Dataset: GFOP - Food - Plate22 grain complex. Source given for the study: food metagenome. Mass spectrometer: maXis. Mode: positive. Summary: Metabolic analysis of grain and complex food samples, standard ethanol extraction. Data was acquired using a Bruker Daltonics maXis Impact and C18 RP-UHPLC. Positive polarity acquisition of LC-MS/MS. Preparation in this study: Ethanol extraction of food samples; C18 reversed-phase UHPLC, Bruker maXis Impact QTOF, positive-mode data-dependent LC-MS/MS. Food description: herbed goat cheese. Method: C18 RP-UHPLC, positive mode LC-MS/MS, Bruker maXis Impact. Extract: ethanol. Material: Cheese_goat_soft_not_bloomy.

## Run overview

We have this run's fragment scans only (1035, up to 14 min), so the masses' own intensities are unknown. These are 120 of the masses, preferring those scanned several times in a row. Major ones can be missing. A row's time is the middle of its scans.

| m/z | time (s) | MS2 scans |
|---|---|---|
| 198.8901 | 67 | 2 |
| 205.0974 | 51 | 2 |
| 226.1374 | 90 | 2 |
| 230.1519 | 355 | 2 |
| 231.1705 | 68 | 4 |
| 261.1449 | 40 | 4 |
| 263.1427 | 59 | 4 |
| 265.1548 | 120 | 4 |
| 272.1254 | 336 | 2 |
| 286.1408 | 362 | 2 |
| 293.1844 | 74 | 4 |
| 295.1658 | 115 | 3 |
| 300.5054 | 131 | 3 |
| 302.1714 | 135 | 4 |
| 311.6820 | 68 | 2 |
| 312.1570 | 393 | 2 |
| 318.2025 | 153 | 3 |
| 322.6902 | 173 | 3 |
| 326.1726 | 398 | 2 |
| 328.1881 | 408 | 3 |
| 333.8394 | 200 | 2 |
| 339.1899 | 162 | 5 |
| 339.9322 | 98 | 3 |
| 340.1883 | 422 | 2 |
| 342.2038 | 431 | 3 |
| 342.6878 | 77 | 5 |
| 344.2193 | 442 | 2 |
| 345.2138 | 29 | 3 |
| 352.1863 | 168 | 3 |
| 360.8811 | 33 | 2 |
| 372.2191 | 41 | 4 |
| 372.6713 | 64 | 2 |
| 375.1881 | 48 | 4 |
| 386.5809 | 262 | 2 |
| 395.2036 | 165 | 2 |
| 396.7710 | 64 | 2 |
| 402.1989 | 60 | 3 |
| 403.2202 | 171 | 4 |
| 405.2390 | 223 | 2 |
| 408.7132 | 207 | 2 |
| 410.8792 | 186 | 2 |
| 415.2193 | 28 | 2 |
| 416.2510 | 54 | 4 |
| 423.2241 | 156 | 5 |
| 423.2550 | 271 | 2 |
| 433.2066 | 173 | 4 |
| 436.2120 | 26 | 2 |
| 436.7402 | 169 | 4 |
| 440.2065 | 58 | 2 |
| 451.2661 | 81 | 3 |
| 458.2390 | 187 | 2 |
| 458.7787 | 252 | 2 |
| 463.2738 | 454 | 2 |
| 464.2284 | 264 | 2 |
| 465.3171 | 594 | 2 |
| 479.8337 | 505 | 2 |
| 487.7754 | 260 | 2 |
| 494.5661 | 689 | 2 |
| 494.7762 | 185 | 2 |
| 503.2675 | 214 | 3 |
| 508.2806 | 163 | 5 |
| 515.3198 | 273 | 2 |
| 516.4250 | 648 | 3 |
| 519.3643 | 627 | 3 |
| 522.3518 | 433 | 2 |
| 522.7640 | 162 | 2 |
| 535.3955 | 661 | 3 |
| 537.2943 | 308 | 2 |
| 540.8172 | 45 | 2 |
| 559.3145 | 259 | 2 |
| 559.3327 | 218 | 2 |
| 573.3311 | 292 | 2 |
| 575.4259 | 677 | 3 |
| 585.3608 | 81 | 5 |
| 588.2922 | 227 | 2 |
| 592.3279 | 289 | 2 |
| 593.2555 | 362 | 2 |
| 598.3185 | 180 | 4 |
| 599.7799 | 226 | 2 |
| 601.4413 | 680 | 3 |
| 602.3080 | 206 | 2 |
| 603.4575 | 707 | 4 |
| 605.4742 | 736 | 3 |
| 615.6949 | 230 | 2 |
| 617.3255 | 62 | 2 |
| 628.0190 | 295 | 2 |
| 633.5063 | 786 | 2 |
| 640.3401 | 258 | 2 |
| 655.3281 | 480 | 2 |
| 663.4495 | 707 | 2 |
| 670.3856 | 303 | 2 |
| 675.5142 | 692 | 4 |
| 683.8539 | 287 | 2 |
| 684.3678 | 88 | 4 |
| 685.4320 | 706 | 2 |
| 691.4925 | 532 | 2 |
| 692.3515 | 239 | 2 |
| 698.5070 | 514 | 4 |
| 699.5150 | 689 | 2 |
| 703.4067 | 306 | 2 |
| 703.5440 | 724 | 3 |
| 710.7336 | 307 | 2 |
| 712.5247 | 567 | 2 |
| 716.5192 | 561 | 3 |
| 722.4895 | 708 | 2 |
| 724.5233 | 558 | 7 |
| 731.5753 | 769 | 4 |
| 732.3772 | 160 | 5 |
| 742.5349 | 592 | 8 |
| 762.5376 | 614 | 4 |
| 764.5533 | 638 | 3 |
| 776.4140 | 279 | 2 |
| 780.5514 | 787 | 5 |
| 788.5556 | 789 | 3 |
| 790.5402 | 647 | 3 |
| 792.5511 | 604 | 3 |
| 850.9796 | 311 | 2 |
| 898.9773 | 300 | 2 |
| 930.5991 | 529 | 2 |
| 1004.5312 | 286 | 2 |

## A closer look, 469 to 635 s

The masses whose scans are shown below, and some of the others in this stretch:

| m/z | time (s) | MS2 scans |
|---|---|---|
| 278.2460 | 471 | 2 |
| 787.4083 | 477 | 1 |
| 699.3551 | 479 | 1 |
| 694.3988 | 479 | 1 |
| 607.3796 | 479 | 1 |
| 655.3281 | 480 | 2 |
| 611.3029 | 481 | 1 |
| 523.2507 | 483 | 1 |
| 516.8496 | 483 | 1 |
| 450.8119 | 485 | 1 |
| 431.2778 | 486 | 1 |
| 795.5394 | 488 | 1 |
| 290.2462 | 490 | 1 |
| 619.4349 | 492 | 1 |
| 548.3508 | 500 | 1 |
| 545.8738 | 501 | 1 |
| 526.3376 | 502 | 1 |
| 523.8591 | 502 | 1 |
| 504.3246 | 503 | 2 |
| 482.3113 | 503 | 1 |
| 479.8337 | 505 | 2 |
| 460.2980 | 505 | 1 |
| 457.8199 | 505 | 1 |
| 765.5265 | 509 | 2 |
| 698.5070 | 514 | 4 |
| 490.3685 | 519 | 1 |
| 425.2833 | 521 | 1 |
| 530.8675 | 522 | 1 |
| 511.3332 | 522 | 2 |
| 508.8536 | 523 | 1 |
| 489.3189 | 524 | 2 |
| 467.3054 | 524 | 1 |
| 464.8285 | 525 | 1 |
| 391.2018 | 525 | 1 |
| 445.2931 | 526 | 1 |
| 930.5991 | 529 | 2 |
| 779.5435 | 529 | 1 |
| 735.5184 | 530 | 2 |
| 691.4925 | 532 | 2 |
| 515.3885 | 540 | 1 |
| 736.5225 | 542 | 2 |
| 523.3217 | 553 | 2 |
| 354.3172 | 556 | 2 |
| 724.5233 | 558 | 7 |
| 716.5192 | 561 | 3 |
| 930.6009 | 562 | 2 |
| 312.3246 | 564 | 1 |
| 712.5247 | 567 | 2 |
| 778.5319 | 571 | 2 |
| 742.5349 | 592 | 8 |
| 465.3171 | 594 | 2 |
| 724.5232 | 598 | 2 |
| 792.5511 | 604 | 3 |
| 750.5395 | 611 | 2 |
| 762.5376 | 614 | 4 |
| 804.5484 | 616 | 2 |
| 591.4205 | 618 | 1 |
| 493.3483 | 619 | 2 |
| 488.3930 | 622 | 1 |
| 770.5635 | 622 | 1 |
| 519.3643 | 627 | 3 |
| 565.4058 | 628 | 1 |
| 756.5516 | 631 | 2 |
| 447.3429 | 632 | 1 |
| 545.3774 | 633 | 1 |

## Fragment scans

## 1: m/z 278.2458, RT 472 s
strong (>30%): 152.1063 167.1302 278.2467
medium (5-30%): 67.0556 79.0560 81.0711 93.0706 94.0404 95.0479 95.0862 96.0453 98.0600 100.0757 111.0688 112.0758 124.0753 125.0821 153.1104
Probably FA 14:3 amide of isobutylamine, C18H31NO, as [M+H]+. (p = 0.70).
Peaks:
- 278.2467 C18H32NO+ precursor
- 152.1063 C9H14NO+
- 124.0753 C7H10NO+
- 112.0758 C6H10NO+
- 100.0757 C5H10NO+
- 98.0600 C5H8NO+
- 96.0453 C5H6NO+
- 95.0862 C7H11+
- 95.0479 C6H7O+
- 93.0706 C7H9+
- 81.0711 C6H9+
- 79.0560 C6H7+
- 67.0556 C5H7+

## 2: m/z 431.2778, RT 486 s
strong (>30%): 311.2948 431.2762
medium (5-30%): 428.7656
Composition C26H39O5+; not identified further. This scan alone may not settle the call.

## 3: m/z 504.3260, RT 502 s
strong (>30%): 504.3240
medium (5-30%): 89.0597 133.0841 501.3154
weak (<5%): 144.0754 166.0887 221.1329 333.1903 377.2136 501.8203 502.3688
Likely formula C27H47NO6 ([M+Na]+, ion C27H47NNaO6+). This ion alone may not settle the call. (p = 0.86).
Peaks:
- 504.3240 C27H47NNaO6+ precursor
- 221.1329 C17H17+

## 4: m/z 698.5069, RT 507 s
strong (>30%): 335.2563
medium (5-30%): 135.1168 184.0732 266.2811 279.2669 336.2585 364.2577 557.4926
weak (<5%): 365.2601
Composition C39H73NO7P+; not identified further. (p = 0.97). Class: Glycerophospholipids.
Peaks:
- 557.4926 C37H65O3+
- 364.2577 C18H39NO4P+
- 335.2563 C21H35O3+
- 279.2669 C19H35O+
- 266.2811 C18H36N+
- 135.1168 C10H15+

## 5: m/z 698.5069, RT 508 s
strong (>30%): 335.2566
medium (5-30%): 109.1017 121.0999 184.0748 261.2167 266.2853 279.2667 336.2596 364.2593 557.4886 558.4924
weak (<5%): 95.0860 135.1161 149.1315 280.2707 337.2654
Composition C39H73NO7P+; not identified further. (p = 0.97).
Peaks:
- 557.4886 C37H65O3+
- 335.2566 C21H35O3+
- 279.2667 C19H35O+
- 266.2853 C18H36N+
- 149.1315 C11H17+
- 135.1161 C10H15+
- 121.0999 C9H13+
- 109.1017 C8H13+
- 95.0860 C7H11+

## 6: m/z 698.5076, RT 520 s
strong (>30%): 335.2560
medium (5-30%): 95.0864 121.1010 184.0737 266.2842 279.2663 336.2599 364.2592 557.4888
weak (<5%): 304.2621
Composition C39H73NO7P+; not identified further. (p = 0.97). Class: Glycerophospholipids.
Peaks:
- 557.4888 C37H65O3+
- 335.2560 C21H35O3+
- 304.2621 C20H34NO+
- 279.2663 C19H35O+
- 266.2842 C18H36N+
- 121.1010 C9H13+
- 95.0864 C7H11+

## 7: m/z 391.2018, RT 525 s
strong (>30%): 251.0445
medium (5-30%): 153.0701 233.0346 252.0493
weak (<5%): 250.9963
Tentatively Isodecyl diphenyl phosphate, CC(C)CCCCCCCOP(=O)(Oc1ccccc1)Oc1ccccc1 or a related isomer (C22H31O4P, [M+H]+). (p = 0.67).
Candidates for C22H31O4P [M+H]+, with the chance of each:
- Isodecyl diphenyl phosphate, CC(C)CCCCCCCOP(=O)(Oc1ccccc1)Oc1ccccc1: 0.22
- none of these: 0.78
Peaks:
- 251.0445 C12H12O4P+
- 233.0346 C12H10O3P+
- 153.0701 C12H9+

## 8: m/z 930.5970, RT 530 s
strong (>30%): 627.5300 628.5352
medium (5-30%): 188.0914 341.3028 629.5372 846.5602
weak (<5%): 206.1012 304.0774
Likely formula C49H88NO13P ([M+H]+, ion C49H89NO13P+). (p = 0.89). Class: Glycerophospholipids.
Peaks:
- 846.5602 C48H81NO9P+
- 341.3028 C21H41O3+
- 206.1012 C8H16NO5+
- 188.0914 C8H14NO4+

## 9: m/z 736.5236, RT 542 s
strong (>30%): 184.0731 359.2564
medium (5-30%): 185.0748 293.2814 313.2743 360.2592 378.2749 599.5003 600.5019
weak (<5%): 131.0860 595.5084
[M+H]+ of PC O-34:6, C42H74NO7P (rule-based lipid annotation).
Peaks:
- 595.5084 C40H67O3+
- 359.2564 C23H35O3+
- 313.2743 C19H37O3+
- 293.2814 C20H37O+
- 184.0731 C5H15NO4P+
- 131.0860 C10H11+

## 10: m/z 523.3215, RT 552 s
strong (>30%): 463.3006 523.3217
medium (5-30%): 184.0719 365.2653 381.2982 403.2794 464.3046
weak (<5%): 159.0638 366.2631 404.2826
Tentatively 2,3-diacetyloxypropyl 12-acetyloxyoctadecanoate, CCCCCCC(CCCCCCCCCCC(=O)OCC(COC(C)=O)OC(C)=O)OC(C)=O or a related isomer (C27H48O8, [M+Na]+). (p = 0.52).
Candidates for C27H48O8 [M+Na]+, with the chance of each:
- 2,3-diacetyloxypropyl 12-acetyloxyoctadecanoate, CCCCCCC(CCCCCCCCCCC(=O)OCC(COC(C)=O)OC(C)=O)OC(C)=O: 0.37
- 1,3-diacetyloxypropan-2-yl 12-acetyloxyoctadecanoate, CCCCCCC(CCCCCCCCCCC(=O)OC(COC(C)=O)COC(C)=O)OC(C)=O: 0.07
- CCCCCCCC(CCCCCCCCCC(=O)OCC(COC(C)=O)OC(C)=O)OC(C)=O: 0.06
- 2,3-diacetyloxypropyl 3-acetyloxyoctadecanoate, CCCCCCCCCCCCCCCC(CC(=O)OCC(COC(C)=O)OC(C)=O)OC(C)=O: 0.03
- none of these: 0.47
Peaks:
- 523.3217 C27H48NaO8+ precursor
- 463.3006 C25H44NaO6+

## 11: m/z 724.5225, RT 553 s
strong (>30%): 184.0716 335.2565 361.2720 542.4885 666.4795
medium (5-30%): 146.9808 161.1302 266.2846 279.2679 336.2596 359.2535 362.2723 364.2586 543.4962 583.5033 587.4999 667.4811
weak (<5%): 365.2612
Composition C41H75NO7P+; not identified further. (p = 0.99). Class: Glycerophospholipids.
Peaks:
- 666.4795 C38H69NO6P+
- 361.2720 C23H37O3+
- 335.2565 C21H35O3+
- 279.2679 C19H35O+
- 266.2846 C18H36N+
- 184.0716 C5H15NO4P+

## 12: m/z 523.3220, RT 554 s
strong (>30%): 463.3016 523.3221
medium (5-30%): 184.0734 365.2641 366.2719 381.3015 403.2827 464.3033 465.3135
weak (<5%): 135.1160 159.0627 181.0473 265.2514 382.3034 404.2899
Composition C27H48NaO8+; not identified further. (p = 1.00).
Peaks:
- 523.3221 C27H48NaO8+ precursor
- 465.3135 C25H46NaO6+
- 463.3016 C25H44NaO6+
- 159.0627 C5H12NaO4+

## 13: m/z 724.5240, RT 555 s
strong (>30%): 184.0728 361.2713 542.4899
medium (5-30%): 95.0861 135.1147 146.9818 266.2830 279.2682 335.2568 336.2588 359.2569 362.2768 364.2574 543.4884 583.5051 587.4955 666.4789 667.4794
Composition C41H75NO7P+; not identified further. (p = 0.99). Class: Glycerophospholipids.
Peaks:
- 666.4789 C38H69NO6P+
- 583.5051 C39H67O3+
- 364.2574 C18H39NO4P+
- 361.2713 C23H37O3+
- 359.2569 C23H35O3+
- 335.2568 C21H35O3+
- 279.2682 C19H35O+
- 266.2830 C18H36N+
- 184.0728 C5H15NO4P+
- 95.0861 C7H11+

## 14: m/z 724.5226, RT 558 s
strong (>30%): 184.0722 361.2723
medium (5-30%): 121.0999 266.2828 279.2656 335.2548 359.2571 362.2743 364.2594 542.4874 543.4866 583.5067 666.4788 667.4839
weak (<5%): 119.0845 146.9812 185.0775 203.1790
Composition C41H75NO7P+; not identified further. (p = 0.99). Class: Glycerophospholipids.
Peaks:
- 666.4788 C38H69NO6P+
- 583.5067 C39H67O3+
- 361.2723 C23H37O3+
- 359.2571 C23H35O3+
- 335.2548 C21H35O3+
- 279.2656 C19H35O+
- 266.2828 C18H36N+
- 203.1790 C15H23+
- 184.0722 C5H15NO4P+
- 121.0999 C9H13+
- 119.0845 C9H11+

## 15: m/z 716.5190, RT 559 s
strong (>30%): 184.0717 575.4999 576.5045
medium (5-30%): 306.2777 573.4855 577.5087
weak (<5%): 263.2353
Composition C39H75NO8P+; not identified further. (p = 1.00). Class: Glycerophospholipids.
Peaks:
- 575.4999 C37H67O4+
- 573.4855 C37H65O4+
- 306.2777 C20H36NO+
- 263.2353 C18H31O+
- 184.0717 C5H15NO4P+

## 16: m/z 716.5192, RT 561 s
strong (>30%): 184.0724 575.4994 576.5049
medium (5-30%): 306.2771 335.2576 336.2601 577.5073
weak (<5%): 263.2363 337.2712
Composition C39H75NO8P+; not identified further. (p = 1.00). Class: Glycerophospholipids.
Peaks:
- 575.4994 C37H67O4+
- 337.2712 C21H37O3+
- 335.2576 C21H35O3+
- 306.2771 C20H36NO+
- 263.2363 C18H31O+
- 184.0724 C5H15NO4P+

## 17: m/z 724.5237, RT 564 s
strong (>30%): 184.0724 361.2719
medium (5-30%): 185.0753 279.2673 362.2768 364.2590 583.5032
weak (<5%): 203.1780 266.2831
Composition C41H75NO7P+; not identified further. (p = 1.00).
Peaks:
- 361.2719 C23H37O3+
- 279.2673 C19H35O+
- 266.2831 C18H36N+
- 203.1780 C15H23+
- 184.0724 C5H15NO4P+

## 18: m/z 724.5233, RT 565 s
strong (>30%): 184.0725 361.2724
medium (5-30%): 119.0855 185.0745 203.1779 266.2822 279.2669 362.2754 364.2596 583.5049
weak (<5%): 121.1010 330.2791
Composition C41H75NO7P+; not identified further. (p = 0.99). Class: Glycerophospholipids.
Peaks:
- 583.5049 C39H67O3+
- 361.2724 C23H37O3+
- 330.2791 C22H36NO+
- 279.2669 C19H35O+
- 266.2822 C18H36N+
- 203.1779 C15H23+
- 184.0725 C5H15NO4P+
- 121.1010 C9H13+
- 119.0855 C9H11+

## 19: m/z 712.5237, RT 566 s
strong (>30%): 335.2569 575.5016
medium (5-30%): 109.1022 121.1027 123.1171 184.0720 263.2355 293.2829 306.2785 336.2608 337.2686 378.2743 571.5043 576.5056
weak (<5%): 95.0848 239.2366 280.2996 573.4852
Composition C40H75NO7P+; not identified further. (p = 0.91). Class: Glycerophospholipids.
Peaks:
- 575.5016 C37H67O4+
- 571.5043 C38H67O3+
- 335.2569 C21H35O3+
- 306.2785 C20H36NO+
- 293.2829 C20H37O+
- 280.2996 C19H38N+
- 263.2355 C18H31O+
- 239.2366 C16H31O+
- 184.0720 C5H15NO4P+
- 123.1171 C9H15+
- 121.1027 C9H13+
- 109.1022 C8H13+
- 95.0848 C7H11+

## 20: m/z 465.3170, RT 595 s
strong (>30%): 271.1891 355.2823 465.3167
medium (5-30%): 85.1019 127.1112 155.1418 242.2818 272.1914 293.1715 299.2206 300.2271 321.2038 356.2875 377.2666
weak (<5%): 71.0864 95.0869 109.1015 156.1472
Best ion formula, uncertain: C25H46NaO6+.
Peaks:
- 465.3167 C25H46NaO6+ precursor
- 321.2038 C17H30NaO4+
- 293.1715 C15H26NaO4+
- 155.1418 C10H19O+
- 127.1112 C8H15O+
- 109.1015 C8H13+
- 95.0869 C7H11+
- 85.1019 C6H13+
- 71.0864 C5H11+

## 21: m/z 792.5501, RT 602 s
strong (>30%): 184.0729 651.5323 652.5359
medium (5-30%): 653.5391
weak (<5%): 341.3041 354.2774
Composition C45H79NO8P+; not identified further.

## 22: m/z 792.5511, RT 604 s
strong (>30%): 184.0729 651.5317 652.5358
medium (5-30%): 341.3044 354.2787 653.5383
Composition C45H79NO8P+; not identified further.

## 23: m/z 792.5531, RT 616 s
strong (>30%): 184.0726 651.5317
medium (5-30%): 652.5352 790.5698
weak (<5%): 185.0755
Best ion formula, uncertain: C45H79NO8P+. This scan alone may not settle the call. (p = 0.70).
Peaks:
- 184.0726 C5H15NO4P+

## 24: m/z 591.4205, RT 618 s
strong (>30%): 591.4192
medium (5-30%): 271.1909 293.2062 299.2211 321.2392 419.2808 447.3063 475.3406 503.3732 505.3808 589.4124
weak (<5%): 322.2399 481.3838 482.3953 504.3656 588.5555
Likely formula C33H60O7 ([M+Na]+, ion C33H60NaO7+). (p = 0.75).
Peaks:
- 505.3808 C29H54NaO5+
- 475.3406 C27H48NaO5+
- 447.3063 C25H44NaO5+
- 419.2808 C23H40NaO5+
- 293.2062 C16H30NaO3+
- 271.1909 C15H27O4+

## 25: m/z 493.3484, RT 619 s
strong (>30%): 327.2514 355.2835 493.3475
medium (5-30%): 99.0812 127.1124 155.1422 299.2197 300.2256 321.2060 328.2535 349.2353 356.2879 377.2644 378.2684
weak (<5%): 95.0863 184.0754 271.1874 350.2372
Likely formula C27H50O6 ([M+Na]+, ion C27H50NaO6+). (p = 1.00). Class: Glycerolipids.
Peaks:
- 493.3475 C27H50NaO6+ precursor
- 377.2644 C21H38NaO4+
- 349.2353 C19H34NaO4+
- 321.2060 C17H30NaO4+
- 155.1422 C10H19O+
- 127.1124 C8H15O+
- 99.0812 C6H11O+
- 95.0863 C7H11+

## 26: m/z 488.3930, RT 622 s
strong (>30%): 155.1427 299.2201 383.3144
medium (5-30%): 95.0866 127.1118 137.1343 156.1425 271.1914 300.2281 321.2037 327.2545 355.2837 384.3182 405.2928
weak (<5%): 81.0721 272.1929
Elutes with scan 25, and the two masses fit one molecule, C27H50O6, as [M+Na]+ there and [M+NH4]+ here. That would make the ion C27H54NO6+.
Peaks:
- 383.3144 C23H43O4+
- 355.2837 C21H39O4+
- 327.2545 C19H35O4+
- 299.2201 C17H31O4+
- 271.1914 C15H27O4+
- 155.1427 C10H19O+
- 127.1118 C8H15O+
- 95.0866 C7H11+

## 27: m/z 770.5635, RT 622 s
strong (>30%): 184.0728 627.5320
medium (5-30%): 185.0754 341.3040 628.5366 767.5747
Best ion formula, uncertain: C43H81NO8P+. (p = 0.88). Class: Glycerophospholipids.
Peaks:
- 341.3040 C21H41O3+
- 184.0728 C5H15NO4P+

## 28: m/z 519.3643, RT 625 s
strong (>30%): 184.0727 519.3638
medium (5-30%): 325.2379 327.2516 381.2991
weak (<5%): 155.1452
Formula candidates: C31H51O6+, score 0.43.

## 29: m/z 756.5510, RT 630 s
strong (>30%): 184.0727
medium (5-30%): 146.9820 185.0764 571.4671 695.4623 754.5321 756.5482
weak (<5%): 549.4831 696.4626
Likely formula C42H78NO8P ([M+H]+, ion C42H79NO8P+). (p = 0.86). Class: Glycerophospholipids.
Peaks:
- 756.5482 C42H79NO8P+ precursor
- 571.4671 C37H63O4+
- 184.0727 C5H15NO4P+

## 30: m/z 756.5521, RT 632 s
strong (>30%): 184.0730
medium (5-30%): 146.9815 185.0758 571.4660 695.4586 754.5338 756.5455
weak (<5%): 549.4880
Likely formula C42H78NO8P ([M+H]+, ion C42H79NO8P+). (p = 0.86). Class: Glycerophospholipids.
Peaks:
- 756.5455 C42H79NO8P+ precursor
- 571.4660 C37H63O4+
- 549.4880 C35H65O4+
- 184.0730 C5H15NO4P+

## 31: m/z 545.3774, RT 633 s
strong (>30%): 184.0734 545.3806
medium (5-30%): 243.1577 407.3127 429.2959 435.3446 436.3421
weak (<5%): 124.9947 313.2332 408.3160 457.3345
Formula candidates: C28H53N2O8+, score 0.10.

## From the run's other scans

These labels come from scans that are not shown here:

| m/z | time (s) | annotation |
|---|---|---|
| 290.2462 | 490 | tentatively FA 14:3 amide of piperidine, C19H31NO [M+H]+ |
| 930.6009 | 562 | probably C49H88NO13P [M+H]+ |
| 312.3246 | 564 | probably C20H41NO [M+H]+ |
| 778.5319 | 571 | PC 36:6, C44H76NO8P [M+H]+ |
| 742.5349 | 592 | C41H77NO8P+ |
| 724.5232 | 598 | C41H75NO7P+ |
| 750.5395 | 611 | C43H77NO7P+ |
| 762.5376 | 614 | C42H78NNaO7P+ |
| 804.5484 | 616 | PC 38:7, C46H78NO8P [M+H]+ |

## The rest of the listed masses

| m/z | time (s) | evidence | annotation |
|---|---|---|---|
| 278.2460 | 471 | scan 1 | likely FA 14:3 amide of isobutylamine, C18H31NO [M+H]+ |
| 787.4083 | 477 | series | probably a PEG-type polymer or detergent, in a series with steps of C2H4O |
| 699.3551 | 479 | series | probably a PEG-type polymer or detergent, in a series with steps of C2H4O |
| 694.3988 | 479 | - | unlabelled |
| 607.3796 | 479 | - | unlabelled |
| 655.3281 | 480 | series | probably a PEG-type polymer or detergent, in a series with steps of C2H4O |
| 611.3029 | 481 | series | probably a PEG-type polymer or detergent, in a series with steps of C2H4O |
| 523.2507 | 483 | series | probably a PEG-type polymer or detergent, in a series with steps of C2H4O |
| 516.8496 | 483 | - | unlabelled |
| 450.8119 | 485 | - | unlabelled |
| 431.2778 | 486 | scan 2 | probably C26H39O5+, in a PEG-type series, so probably a contaminant |
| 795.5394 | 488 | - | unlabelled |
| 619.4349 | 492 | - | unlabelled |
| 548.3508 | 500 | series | probably a PEG-type polymer or detergent, in a series with steps of C2H4O |
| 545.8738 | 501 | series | probably a PEG-type polymer or detergent, in a series with steps of C2H4O |
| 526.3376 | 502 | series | probably a PEG-type polymer or detergent, in a series with steps of C2H4O |
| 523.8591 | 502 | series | probably a PEG-type polymer or detergent, in a series with steps of C2H4O |
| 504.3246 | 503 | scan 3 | probably C27H47NO6 [M+Na]+, in a PEG-type series, so probably a contaminant |
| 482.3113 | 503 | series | probably a PEG-type polymer or detergent, in a series with steps of C2H4O |
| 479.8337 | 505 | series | probably a PEG-type polymer or detergent, in a series with steps of C2H4O |
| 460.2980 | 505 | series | probably a PEG-type polymer or detergent, in a series with steps of C2H4O |
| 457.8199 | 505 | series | probably a PEG-type polymer or detergent, in a series with steps of C2H4O |
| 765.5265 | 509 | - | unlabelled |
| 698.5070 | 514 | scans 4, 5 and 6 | C39H73NO7P+ |
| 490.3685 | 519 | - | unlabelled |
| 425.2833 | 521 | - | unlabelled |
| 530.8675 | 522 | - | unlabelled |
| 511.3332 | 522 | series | probably a PEG-type polymer or detergent, in a series with steps of C2H4O |
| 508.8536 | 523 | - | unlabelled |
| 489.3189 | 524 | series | probably a PEG-type polymer or detergent, in a series with steps of C2H4O |
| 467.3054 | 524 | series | probably a PEG-type polymer or detergent, in a series with steps of C2H4O |
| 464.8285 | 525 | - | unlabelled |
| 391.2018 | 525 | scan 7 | tentatively Isodecyl diphenyl phosphate or an isomer, C22H31O4P [M+H]+, usually a lab contaminant |
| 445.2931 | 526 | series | probably a PEG-type polymer or detergent, in a series with steps of C2H4O |
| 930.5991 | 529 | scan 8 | probably C49H88NO13P [M+H]+ |
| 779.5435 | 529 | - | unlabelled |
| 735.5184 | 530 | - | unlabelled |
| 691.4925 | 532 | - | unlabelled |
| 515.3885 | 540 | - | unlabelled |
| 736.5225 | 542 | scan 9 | PC O-34:6, C42H74NO7P [M+H]+ |
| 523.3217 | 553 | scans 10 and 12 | tentatively 2,3-diacetyloxypropyl 12-acetyloxyoctadecanoate or an isomer, C27H48O8 [M+Na]+ |
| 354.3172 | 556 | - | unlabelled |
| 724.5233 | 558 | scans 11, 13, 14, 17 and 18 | C41H75NO7P+ |
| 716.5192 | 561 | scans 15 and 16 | C39H75NO8P+ |
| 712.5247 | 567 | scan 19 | C40H75NO7P+ |
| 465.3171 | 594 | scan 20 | tentatively C25H46NaO6+ |
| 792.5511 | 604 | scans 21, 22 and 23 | probably C45H79NO8P+ |
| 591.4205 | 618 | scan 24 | probably C33H60O7 [M+Na]+ |
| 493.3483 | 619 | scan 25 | probably C27H50O6 [M+Na]+ |
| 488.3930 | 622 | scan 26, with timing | probably [M+NH4]+ of the molecule that gives 493.3483 (C27H50O6) |
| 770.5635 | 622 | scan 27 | tentatively C43H81NO8P+ |
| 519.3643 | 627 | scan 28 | unlabelled |
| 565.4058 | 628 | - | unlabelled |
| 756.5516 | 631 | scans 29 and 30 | probably C42H78NO8P [M+H]+ |
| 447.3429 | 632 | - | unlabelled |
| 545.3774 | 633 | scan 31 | unlabelled |

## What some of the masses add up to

- At 619 s, 2 masses probably come from one molecule, C27H50O6: 493.3483 [M+Na]+ and 488.3930 [M+NH4]+.